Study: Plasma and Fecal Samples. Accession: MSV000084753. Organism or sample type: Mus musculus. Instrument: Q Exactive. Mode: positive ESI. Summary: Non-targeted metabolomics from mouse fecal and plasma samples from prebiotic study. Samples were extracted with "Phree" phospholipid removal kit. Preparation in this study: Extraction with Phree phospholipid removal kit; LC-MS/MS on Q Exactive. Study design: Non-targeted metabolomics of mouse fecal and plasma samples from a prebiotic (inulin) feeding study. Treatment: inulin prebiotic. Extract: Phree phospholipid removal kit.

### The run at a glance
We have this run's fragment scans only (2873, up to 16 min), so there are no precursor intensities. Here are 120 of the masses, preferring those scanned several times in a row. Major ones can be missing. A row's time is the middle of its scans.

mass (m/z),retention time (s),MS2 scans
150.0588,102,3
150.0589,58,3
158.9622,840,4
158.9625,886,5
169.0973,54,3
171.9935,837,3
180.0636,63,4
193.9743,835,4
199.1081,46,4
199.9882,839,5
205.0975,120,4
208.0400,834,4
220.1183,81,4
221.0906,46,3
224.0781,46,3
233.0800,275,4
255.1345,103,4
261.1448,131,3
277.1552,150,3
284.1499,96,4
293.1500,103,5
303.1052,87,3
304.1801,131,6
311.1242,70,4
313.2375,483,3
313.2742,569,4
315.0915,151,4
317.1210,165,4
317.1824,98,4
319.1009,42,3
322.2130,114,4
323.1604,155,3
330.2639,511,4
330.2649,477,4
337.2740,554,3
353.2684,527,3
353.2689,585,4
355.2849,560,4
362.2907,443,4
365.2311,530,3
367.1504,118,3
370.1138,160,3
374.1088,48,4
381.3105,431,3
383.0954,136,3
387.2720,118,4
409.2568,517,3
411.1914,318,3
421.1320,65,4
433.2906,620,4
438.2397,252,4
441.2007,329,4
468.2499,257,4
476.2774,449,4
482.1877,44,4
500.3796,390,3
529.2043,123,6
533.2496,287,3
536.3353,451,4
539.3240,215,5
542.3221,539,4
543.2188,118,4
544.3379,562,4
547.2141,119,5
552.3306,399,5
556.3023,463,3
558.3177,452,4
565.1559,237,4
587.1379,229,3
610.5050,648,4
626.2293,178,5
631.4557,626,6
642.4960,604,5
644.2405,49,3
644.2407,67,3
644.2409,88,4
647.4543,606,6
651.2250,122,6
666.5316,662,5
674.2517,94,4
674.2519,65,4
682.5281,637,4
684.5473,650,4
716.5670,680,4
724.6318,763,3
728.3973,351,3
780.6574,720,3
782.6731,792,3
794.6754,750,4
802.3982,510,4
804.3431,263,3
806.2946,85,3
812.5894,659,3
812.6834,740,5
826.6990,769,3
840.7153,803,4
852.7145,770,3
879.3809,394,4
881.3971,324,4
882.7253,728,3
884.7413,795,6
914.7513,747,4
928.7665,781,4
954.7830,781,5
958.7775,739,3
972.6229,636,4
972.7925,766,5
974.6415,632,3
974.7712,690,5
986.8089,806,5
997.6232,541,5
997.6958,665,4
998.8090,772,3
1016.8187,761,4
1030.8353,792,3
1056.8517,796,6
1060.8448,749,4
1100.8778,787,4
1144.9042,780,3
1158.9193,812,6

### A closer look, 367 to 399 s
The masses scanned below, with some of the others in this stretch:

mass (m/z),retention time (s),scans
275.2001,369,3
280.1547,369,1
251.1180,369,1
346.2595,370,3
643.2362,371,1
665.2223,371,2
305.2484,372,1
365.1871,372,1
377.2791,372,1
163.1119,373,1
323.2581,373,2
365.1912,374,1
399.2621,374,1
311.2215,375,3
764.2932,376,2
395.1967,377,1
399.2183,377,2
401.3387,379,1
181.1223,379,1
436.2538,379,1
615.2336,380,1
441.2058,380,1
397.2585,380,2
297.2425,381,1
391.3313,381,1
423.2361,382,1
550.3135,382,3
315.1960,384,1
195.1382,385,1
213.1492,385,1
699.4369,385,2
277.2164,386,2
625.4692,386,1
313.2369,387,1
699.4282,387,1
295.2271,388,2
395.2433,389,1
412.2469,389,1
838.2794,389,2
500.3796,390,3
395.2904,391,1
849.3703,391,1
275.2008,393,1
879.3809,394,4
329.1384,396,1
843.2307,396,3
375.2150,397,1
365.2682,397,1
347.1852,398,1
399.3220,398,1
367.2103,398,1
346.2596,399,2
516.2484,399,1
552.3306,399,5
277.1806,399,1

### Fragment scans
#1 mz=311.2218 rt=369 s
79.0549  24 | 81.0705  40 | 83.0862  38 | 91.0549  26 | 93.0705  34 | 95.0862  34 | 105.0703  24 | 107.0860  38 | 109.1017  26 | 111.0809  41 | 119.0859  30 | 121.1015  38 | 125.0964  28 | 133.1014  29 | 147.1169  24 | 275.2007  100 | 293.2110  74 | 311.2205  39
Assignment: Composition C18H31O4+; not identified further.
Peak formulas, by exact mass:
- 79.0549 = C6H7+
- 81.0705 = C6H9+
- 83.0862 = C6H11+
- 91.0549 = C7H7+
- 93.0705 = C7H9+
- 95.0862 = C7H11+
- 105.0703 = C8H9+
- 107.0860 = C8H11+
- 109.1017 = C8H13+
- 111.0809 = C7H11O+
- 119.0859 = C9H11+
- 121.1015 = C9H13+
- 125.0964 = C8H13O+
- 133.1014 = C10H13+
- 147.1169 = C11H15+
- 275.2007 = C18H27O2+
- 293.2110 = C18H29O3+
- 311.2205 = C18H31O4+ precursor

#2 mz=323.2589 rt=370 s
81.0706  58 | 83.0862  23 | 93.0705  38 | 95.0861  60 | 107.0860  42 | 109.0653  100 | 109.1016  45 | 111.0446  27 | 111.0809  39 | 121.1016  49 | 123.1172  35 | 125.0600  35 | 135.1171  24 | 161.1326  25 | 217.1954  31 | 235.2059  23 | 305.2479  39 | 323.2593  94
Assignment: Composition C20H35O3+; not identified further.
Peak formulas, by exact mass:
- 81.0706 = C6H9+
- 83.0862 = C6H11+
- 93.0705 = C7H9+
- 95.0861 = C7H11+
- 107.0860 = C8H11+
- 109.0653 = C7H9O+
- 109.1016 = C8H13+
- 111.0446 = C6H7O2+
- 111.0809 = C7H11O+
- 121.1016 = C9H13+
- 123.1172 = C9H15+
- 125.0600 = C7H9O2+
- 135.1171 = C10H15+
- 161.1326 = C12H17+
- 217.1954 = C16H25+
- 235.2059 = C16H27O+
- 305.2479 = C20H33O2+
- 323.2593 = C20H35O3+ precursor

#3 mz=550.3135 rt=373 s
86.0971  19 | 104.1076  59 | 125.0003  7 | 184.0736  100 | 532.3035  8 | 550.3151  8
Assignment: Composition C26H49NO9P+; not identified further.
Peak formulas, by exact mass:
- 86.0971 = C5H12N+
- 104.1076 = C5H14NO+
- 125.0003 = C2H6O4P+
- 184.0736 = C5H15NO4P+
- 532.3035 = C26H47NO8P+
- 550.3151 = C26H49NO9P+ precursor

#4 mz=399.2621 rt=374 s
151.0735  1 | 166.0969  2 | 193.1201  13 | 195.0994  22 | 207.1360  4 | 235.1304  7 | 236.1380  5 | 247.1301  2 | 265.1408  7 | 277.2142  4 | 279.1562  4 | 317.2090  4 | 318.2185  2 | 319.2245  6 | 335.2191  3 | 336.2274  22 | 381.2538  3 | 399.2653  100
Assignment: Tentative composition C22H36N2NaO3+. Another ion of the same compound would help confirm this.
Peak formulas, by exact mass:
- 151.0735 = C7H12NaO2+
- 193.1201 = C10H18NaO2+
- 195.0994 = C9H16NaO3+
- 207.1360 = C11H20NaO2+
- 235.1304 = C12H20NaO3+
- 247.1301 = C13H20NaO3+
- 277.2142 = C16H30NaO2+
- 317.2090 = C18H30NaO3+
- 319.2245 = C18H32NaO3+
- 381.2538 = C22H34N2NaO2+
- 399.2653 = C22H36N2NaO3+ precursor

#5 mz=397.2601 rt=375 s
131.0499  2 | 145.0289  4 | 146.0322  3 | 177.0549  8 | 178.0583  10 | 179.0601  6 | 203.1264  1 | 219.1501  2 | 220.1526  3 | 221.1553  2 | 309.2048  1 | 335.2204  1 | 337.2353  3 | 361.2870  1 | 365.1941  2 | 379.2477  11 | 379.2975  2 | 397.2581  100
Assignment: Unassigned.

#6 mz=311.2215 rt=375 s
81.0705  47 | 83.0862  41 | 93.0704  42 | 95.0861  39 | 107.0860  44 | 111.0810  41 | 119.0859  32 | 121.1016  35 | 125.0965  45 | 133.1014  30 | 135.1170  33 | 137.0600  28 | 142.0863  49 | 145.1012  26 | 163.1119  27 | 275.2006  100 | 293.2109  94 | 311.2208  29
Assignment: Composition C18H31O4+; not identified further.
Peak formulas, by exact mass:
- 81.0705 = C6H9+
- 83.0862 = C6H11+
- 93.0704 = C7H9+
- 95.0861 = C7H11+
- 107.0860 = C8H11+
- 111.0810 = C7H11O+
- 119.0859 = C9H11+
- 121.1016 = C9H13+
- 125.0965 = C8H13O+
- 133.1014 = C10H13+
- 135.1170 = C10H15+
- 137.0600 = C8H9O2+
- 145.1012 = C11H13+
- 163.1119 = C11H15O+
- 275.2006 = C18H27O2+
- 293.2109 = C18H29O3+
- 311.2208 = C18H31O4+ precursor

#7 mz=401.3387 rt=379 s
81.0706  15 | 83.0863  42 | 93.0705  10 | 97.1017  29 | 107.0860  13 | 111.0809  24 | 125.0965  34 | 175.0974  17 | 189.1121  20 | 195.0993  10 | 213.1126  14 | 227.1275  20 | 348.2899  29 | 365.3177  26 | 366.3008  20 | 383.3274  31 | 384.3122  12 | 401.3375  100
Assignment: Likely formula C22H44N2O4 ([M+H]+, ion C22H45N2O4+). A better scan would help confirm this.
Peak formulas, by exact mass:
- 81.0706 = C6H9+
- 83.0863 = C6H11+
- 93.0705 = C7H9+
- 97.1017 = C7H13+
- 107.0860 = C8H11+
- 111.0809 = C7H11O+
- 125.0965 = C8H13O+
- 175.0974 = C8H15O4+
- 189.1121 = C9H17O4+
- 213.1126 = C11H17O4+
- 348.2899 = C22H38NO2+
- 365.3177 = C22H41N2O2+
- 366.3008 = C22H40NO3+
- 383.3274 = C22H43N2O3+
- 384.3122 = C22H42NO4+
- 401.3375 = C22H45N2O4+ precursor

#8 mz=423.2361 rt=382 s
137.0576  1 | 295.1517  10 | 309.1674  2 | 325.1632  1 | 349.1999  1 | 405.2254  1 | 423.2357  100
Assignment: Tentative composition C21H36NaO7+.
Peak formulas, by exact mass:
- 137.0576 = C6H10NaO2+
- 295.1517 = C14H24NaO5+
- 309.1674 = C15H26NaO5+
- 325.1632 = C15H26NaO6+
- 349.1999 = C18H30NaO5+
- 405.2254 = C21H34NaO6+
- 423.2357 = C21H36NaO7+ precursor

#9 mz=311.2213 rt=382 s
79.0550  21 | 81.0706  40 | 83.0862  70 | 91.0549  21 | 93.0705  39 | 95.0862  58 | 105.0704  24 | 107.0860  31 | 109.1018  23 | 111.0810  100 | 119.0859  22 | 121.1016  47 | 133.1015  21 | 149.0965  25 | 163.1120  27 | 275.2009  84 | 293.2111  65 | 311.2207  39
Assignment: Composition C18H31O4+; not identified further.
Peak formulas, by exact mass:
- 79.0550 = C6H7+
- 81.0706 = C6H9+
- 83.0862 = C6H11+
- 91.0549 = C7H7+
- 93.0705 = C7H9+
- 95.0862 = C7H11+
- 105.0704 = C8H9+
- 107.0860 = C8H11+
- 109.1018 = C8H13+
- 111.0810 = C7H11O+
- 119.0859 = C9H11+
- 121.1016 = C9H13+
- 133.1015 = C10H13+
- 149.0965 = C10H13O+
- 163.1120 = C11H15O+
- 275.2009 = C18H27O2+
- 293.2111 = C18H29O3+
- 311.2207 = C18H31O4+ precursor

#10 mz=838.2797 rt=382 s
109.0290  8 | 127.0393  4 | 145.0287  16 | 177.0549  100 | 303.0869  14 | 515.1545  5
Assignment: Smiglaside C (Not validated), COc1cc(C=CC(=O)OCC2OC(CO)(OC3OC(COC(C)=O)C(OC(C)=O)C(O)C3OC(C)=O)C(OC(=O)C=Cc3ccc(O)c(OC)c3)C2O)ccc1O or a close isomer (C38H44O20, [M+NH4]+).
Ranked candidates for C38H44O20 [M+NH4]+:
- Smiglaside C (Not validated), COc1cc(C=CC(=O)OCC2OC(CO)(OC3OC(COC(C)=O)C(OC(C)=O)C(O)C3OC(C)=O)C(OC(=O)C=Cc3ccc(O)c(OC)c3)C2O)ccc1O 0.35
- COc1cc(C=CC(=O)OCC2OC(COC(C)=O)(OC3OC(COC(C)=O)C(O)C(O)C3O)C(OC(=O)C=Cc3ccc(O)c(OC)c3)C2OC(C)=O)ccc1O 0.03
- something else 0.62
Peak formulas, by exact mass:
- 109.0290 = C6H5O2+
- 127.0393 = C6H7O3+
- 145.0287 = C9H5O2+
- 177.0549 = C10H9O3+
- 303.0869 = C16H15O6+
- 515.1545 = C26H27O11+

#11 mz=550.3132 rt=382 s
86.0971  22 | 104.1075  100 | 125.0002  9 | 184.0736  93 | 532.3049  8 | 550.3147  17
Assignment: Composition C26H49NO9P+; not identified further. Class: Glycerophospholipids.
Peak formulas, by exact mass:
- 86.0971 = C5H12N+
- 104.1075 = C5H14NO+
- 125.0002 = C2H6O4P+
- 184.0736 = C5H15NO4P+
- 532.3049 = C26H47NO8P+
- 550.3147 = C26H49NO9P+ precursor

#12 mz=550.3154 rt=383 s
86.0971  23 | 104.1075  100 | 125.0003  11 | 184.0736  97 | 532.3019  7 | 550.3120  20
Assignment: Composition C26H49NO9P+; not identified further.
Peak formulas, by exact mass:
- 86.0971 = C5H12N+
- 104.1075 = C5H14NO+
- 125.0003 = C2H6O4P+
- 184.0736 = C5H15NO4P+
- 550.3120 = C26H49NO9P+ precursor

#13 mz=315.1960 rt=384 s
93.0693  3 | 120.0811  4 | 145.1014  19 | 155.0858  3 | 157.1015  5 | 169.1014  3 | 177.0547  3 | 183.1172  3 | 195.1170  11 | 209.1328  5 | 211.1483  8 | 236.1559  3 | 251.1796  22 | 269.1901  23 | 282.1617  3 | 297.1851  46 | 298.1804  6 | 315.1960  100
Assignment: Composition C20H27O3+; not identified further.
Peak formulas, by exact mass:
- 93.0693 = C7H9+
- 145.1014 = C11H13+
- 155.0858 = C12H11+
- 157.1015 = C12H13+
- 169.1014 = C13H13+
- 177.0547 = C10H9O3+
- 183.1172 = C14H15+
- 195.1170 = C15H15+
- 209.1328 = C16H17+
- 211.1483 = C16H19+
- 251.1796 = C19H23+
- 269.1901 = C19H25O+
- 297.1851 = C20H25O2+
- 315.1960 = C20H27O3+ precursor

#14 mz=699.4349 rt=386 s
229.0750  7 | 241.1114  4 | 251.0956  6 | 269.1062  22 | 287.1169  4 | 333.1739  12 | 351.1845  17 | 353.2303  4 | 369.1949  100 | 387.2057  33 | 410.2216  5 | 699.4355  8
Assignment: Formula candidates: C36H64N2O9P+, score 0.12.

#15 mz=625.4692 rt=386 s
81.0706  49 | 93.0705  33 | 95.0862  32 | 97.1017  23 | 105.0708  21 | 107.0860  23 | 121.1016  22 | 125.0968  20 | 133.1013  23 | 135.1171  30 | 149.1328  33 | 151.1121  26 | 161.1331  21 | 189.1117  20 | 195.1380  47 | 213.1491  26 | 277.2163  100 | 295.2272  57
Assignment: Composition C36H65O8+; not identified further.
Peak formulas, by exact mass:
- 81.0706 = C6H9+
- 93.0705 = C7H9+
- 95.0862 = C7H11+
- 97.1017 = C7H13+
- 105.0708 = C8H9+
- 107.0860 = C8H11+
- 121.1016 = C9H13+
- 125.0968 = C8H13O+
- 133.1013 = C10H13+
- 135.1171 = C10H15+
- 149.1328 = C11H17+
- 151.1121 = C10H15O+
- 161.1331 = C12H17+
- 189.1117 = C9H17O4+
- 195.1380 = C12H19O2+
- 213.1491 = C12H21O3+
- 277.2163 = C18H29O2+
- 295.2272 = C18H31O3+

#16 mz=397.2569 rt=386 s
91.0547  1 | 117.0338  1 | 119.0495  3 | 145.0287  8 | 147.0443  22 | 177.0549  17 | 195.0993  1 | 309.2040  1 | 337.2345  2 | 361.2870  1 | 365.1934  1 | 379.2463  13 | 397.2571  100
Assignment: Neutral losses: H2O to 379.2463. Formula candidates: C20H38NaO6+, score 0.79. The first would be C20H38O6 as [M+Na]+. Under C20H38NaO6+: peaks explained: 379.2463 C20H36NaO5+, 337.2345 C18H34NaO4+, 309.2040 C16H30NaO4+, 195.0993 C9H16NaO3+, 147.0443 C9H7O2+, 119.0495 C8H7O+, 117.0338 C8H5O+.

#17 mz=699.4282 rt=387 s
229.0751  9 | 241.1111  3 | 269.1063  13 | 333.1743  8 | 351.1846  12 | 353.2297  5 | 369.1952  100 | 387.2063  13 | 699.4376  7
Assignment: Formula candidates: C42H56FN4O4+, score 0.17.

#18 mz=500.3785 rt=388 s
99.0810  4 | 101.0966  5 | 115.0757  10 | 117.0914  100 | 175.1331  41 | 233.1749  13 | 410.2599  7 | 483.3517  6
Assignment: Likely PPG (8), CC(O)COC(C)COC(C)COC(C)COC(C)COC(C)COC(C)COC(C)CO (C24H50O9, [M+NH4]+).
Ranked candidates for C24H50O9 [M+NH4]+:
- PPG (8), CC(O)COC(C)COC(C)COC(C)COC(C)COC(C)COC(C)COC(C)CO 0.77
- OCCCOCCCOCCCOCCCOCCCOCCCOCCCOCCCO 0.05
- CC(O)COC(C)COC(C)COC(C)COCC(C)OCC(C)OCC(C)OCC(C)O 0.04
- something else 0.14
Peak formulas, by exact mass:
- 99.0810 = C6H11O+
- 101.0966 = C6H13O+
- 115.0757 = C6H11O2+
- 117.0914 = C6H13O2+
- 175.1331 = C9H19O3+
- 233.1749 = C12H25O4+
- 483.3517 = C24H51O9+

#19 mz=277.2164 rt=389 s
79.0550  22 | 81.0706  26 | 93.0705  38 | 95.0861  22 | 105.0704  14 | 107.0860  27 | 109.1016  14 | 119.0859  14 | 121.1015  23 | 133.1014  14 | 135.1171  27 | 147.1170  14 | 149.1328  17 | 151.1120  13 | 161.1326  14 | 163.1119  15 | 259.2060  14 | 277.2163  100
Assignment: Composition C18H29O2+; not identified further.
Peak formulas, by exact mass:
- 79.0550 = C6H7+
- 81.0706 = C6H9+
- 93.0705 = C7H9+
- 95.0861 = C7H11+
- 105.0704 = C8H9+
- 107.0860 = C8H11+
- 109.1016 = C8H13+
- 119.0859 = C9H11+
- 121.1015 = C9H13+
- 133.1014 = C10H13+
- 135.1171 = C10H15+
- 147.1170 = C11H15+
- 149.1328 = C11H17+
- 151.1120 = C10H15O+
- 161.1326 = C12H17+
- 163.1119 = C11H15O+
- 259.2060 = C18H27O+
- 277.2163 = C18H29O2+ precursor

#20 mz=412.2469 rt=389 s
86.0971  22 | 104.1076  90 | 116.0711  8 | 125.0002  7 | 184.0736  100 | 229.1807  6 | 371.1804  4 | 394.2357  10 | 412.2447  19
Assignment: [M+H]+ of LPC 10:0, C18H38NO7P (rule-based lipid annotation).
Peak formulas, by exact mass:
- 86.0971 = C5H12N+
- 104.1076 = C5H14NO+
- 116.0711 = C5H10NO2+
- 125.0002 = C2H6O4P+
- 184.0736 = C5H15NO4P+
- 229.1807 = C13H25O3+
- 394.2357 = C18H37NO6P+
- 412.2447 = C18H39NO7P+ precursor

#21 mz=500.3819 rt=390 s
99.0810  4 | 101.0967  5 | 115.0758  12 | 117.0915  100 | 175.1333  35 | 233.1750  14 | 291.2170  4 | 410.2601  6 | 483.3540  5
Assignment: Likely PPG (8), CC(O)COC(C)COC(C)COC(C)COC(C)COC(C)COC(C)COC(C)CO (C24H50O9, [M+NH4]+).
Ranked candidates for C24H50O9 [M+NH4]+:
- PPG (8), CC(O)COC(C)COC(C)COC(C)COC(C)COC(C)COC(C)COC(C)CO 0.77
- OCCCOCCCOCCCOCCCOCCCOCCCOCCCOCCCO 0.05
- CC(O)COC(C)COC(C)COC(C)COCC(C)OCC(C)OCC(C)OCC(C)O 0.04
- something else 0.14
Peak formulas, by exact mass:
- 99.0810 = C6H11O+
- 101.0967 = C6H13O+
- 115.0758 = C6H11O2+
- 117.0915 = C6H13O2+
- 175.1333 = C9H19O3+
- 233.1750 = C12H25O4+
- 483.3540 = C24H51O9+

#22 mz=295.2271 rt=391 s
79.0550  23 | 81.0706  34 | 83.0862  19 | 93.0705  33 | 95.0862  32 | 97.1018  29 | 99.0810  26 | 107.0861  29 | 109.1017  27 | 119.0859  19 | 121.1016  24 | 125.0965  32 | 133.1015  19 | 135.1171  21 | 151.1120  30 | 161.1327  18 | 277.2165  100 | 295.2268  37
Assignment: Composition C18H31O3+; not identified further.
Peak formulas, by exact mass:
- 79.0550 = C6H7+
- 81.0706 = C6H9+
- 83.0862 = C6H11+
- 93.0705 = C7H9+
- 95.0862 = C7H11+
- 97.1018 = C7H13+
- 99.0810 = C6H11O+
- 107.0861 = C8H11+
- 109.1017 = C8H13+
- 119.0859 = C9H11+
- 121.1016 = C9H13+
- 125.0965 = C8H13O+
- 133.1015 = C10H13+
- 135.1171 = C10H15+
- 151.1120 = C10H15O+
- 161.1327 = C12H17+
- 277.2165 = C18H29O2+
- 295.2268 = C18H31O3+ precursor

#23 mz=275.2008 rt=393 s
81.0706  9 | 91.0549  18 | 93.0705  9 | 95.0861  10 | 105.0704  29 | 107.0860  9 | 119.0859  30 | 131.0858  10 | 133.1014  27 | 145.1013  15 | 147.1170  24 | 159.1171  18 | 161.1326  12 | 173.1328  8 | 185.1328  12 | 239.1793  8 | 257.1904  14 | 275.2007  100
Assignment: Composition C18H27O2+; not identified further.
Peak formulas, by exact mass:
- 81.0706 = C6H9+
- 91.0549 = C7H7+
- 93.0705 = C7H9+
- 95.0861 = C7H11+
- 105.0704 = C8H9+
- 107.0860 = C8H11+
- 119.0859 = C9H11+
- 131.0858 = C10H11+
- 133.1014 = C10H13+
- 145.1013 = C11H13+
- 147.1170 = C11H15+
- 159.1171 = C12H15+
- 161.1326 = C12H17+
- 173.1328 = C13H17+
- 185.1328 = C14H17+
- 239.1793 = C18H23+
- 257.1904 = C18H25O+
- 275.2007 = C18H27O2+ precursor

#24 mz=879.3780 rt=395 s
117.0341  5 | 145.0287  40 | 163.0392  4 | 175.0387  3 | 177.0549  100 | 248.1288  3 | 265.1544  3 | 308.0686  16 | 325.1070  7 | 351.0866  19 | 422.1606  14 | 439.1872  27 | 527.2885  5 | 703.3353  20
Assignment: Likely formula C48H54N4O12 ([M+H]+, ion C48H55N4O12+).
Ranked candidates for C48H54N4O12 [M+H]+:
- COc1cc(C=CC(=O)NCCCCNC(=O)C=Cc2cc(OC)c3c(c2)C(C(=O)NCCCCNC(=O)C=Cc2ccc(O)c(OC)c2)C(c2ccc(O)c(OC)c2)O3)ccc1O (in silico) 0.14
- something else 0.86
Peak formulas, by exact mass:
- 117.0341 = C8H5O+
- 145.0287 = C9H5O2+
- 163.0392 = C9H7O3+
- 177.0549 = C10H9O3+
- 325.1070 = C19H17O5+
- 351.0866 = C20H15O6+
- 422.1606 = C24H24NO6+
- 439.1872 = C24H27N2O6+
- 703.3353 = C38H47N4O9+

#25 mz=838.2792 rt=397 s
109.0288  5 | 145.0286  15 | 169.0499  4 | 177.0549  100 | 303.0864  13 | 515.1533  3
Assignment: Smiglaside C (Not validated), COc1cc(C=CC(=O)OCC2OC(CO)(OC3OC(COC(C)=O)C(OC(C)=O)C(O)C3OC(C)=O)C(OC(=O)C=Cc3ccc(O)c(OC)c3)C2O)ccc1O or a close isomer (C38H44O20, [M+NH4]+).
Ranked candidates for C38H44O20 [M+NH4]+:
- Smiglaside C (Not validated), COc1cc(C=CC(=O)OCC2OC(CO)(OC3OC(COC(C)=O)C(OC(C)=O)C(O)C3OC(C)=O)C(OC(=O)C=Cc3ccc(O)c(OC)c3)C2O)ccc1O 0.35
- COc1cc(C=CC(=O)OCC2OC(COC(C)=O)(OC3OC(COC(C)=O)C(O)C(O)C3O)C(OC(=O)C=Cc3ccc(O)c(OC)c3)C2OC(C)=O)ccc1O 0.03
- something else 0.62
Peak formulas, by exact mass:
- 109.0288 = C6H5O2+
- 145.0286 = C9H5O2+
- 177.0549 = C10H9O3+
- 303.0864 = C16H15O6+

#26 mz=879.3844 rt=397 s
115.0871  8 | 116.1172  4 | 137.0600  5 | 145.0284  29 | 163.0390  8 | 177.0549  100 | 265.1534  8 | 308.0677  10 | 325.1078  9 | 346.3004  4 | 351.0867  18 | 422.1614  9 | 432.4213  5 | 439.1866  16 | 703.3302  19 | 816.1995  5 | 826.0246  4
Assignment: Likely formula C48H54N4O12 ([M+H]+, ion C48H55N4O12+).
Peak formulas, by exact mass:
- 115.0871 = C5H11N2O+
- 137.0600 = C8H9O2+
- 145.0284 = C9H5O2+
- 163.0390 = C9H7O3+
- 177.0549 = C10H9O3+
- 308.0677 = C16H10N3O4+
- 422.1614 = C24H24NO6+
- 439.1866 = C24H27N2O6+

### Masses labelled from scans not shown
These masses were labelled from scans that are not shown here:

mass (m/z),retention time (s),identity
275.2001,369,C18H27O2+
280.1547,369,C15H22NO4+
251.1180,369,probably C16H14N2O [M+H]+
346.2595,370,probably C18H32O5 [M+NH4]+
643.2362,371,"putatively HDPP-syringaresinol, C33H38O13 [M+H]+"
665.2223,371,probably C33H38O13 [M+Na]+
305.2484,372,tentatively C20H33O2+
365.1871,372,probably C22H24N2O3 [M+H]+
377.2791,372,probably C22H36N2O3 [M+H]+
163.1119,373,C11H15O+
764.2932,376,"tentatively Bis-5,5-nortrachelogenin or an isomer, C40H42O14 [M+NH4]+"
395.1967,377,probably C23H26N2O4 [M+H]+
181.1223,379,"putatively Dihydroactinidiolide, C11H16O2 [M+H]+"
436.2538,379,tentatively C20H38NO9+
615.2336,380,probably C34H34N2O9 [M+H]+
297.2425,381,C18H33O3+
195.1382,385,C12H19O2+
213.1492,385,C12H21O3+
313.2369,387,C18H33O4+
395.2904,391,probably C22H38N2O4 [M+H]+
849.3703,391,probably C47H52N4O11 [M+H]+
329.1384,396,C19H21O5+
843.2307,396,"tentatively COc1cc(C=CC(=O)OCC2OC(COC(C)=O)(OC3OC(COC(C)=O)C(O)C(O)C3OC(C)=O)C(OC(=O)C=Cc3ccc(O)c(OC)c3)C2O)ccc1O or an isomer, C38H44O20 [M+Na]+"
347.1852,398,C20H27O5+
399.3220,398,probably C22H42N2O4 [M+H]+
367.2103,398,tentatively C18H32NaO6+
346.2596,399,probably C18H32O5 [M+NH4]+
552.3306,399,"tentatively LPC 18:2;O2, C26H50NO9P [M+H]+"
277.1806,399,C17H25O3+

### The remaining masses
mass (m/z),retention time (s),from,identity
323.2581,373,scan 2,C20H35O3+
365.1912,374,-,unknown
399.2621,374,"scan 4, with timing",probably [M+Na]+ of the molecule that gives 377.2791 (C22H36N2O3)
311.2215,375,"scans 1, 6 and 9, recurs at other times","C18H31O4+ (perhaps background, or a peak's tail)"
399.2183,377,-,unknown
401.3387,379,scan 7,probably C22H44N2O4 [M+H]+
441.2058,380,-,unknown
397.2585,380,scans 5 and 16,unknown
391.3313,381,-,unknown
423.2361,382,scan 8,tentatively C21H36NaO7+
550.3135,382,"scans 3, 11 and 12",C26H49NO9P+
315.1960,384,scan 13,C20H27O3+
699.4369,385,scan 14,unknown
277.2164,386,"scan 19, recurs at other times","C18H29O2+ (perhaps background, or a peak's tail)"
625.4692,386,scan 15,C36H65O8+
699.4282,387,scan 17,unknown
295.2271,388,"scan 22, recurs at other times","C18H31O3+ (perhaps background, or a peak's tail)"
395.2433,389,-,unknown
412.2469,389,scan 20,"LPC 10:0, C18H38NO7P [M+H]+"
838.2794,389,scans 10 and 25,"Smiglaside C (Not validated) or an isomer, C38H44O20 [M+NH4]+"
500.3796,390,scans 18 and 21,"likely PPG (8), C24H50O9 [M+NH4]+, usually a lab contaminant"
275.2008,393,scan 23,C18H27O2+
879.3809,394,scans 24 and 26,probably C48H54N4O12 [M+H]+
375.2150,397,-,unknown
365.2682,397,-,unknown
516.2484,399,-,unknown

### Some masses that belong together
- At 372 s, 2 masses probably come from one molecule, C22H36N2O3: 377.2791 [M+H]+ and 399.2621 [M+Na]+.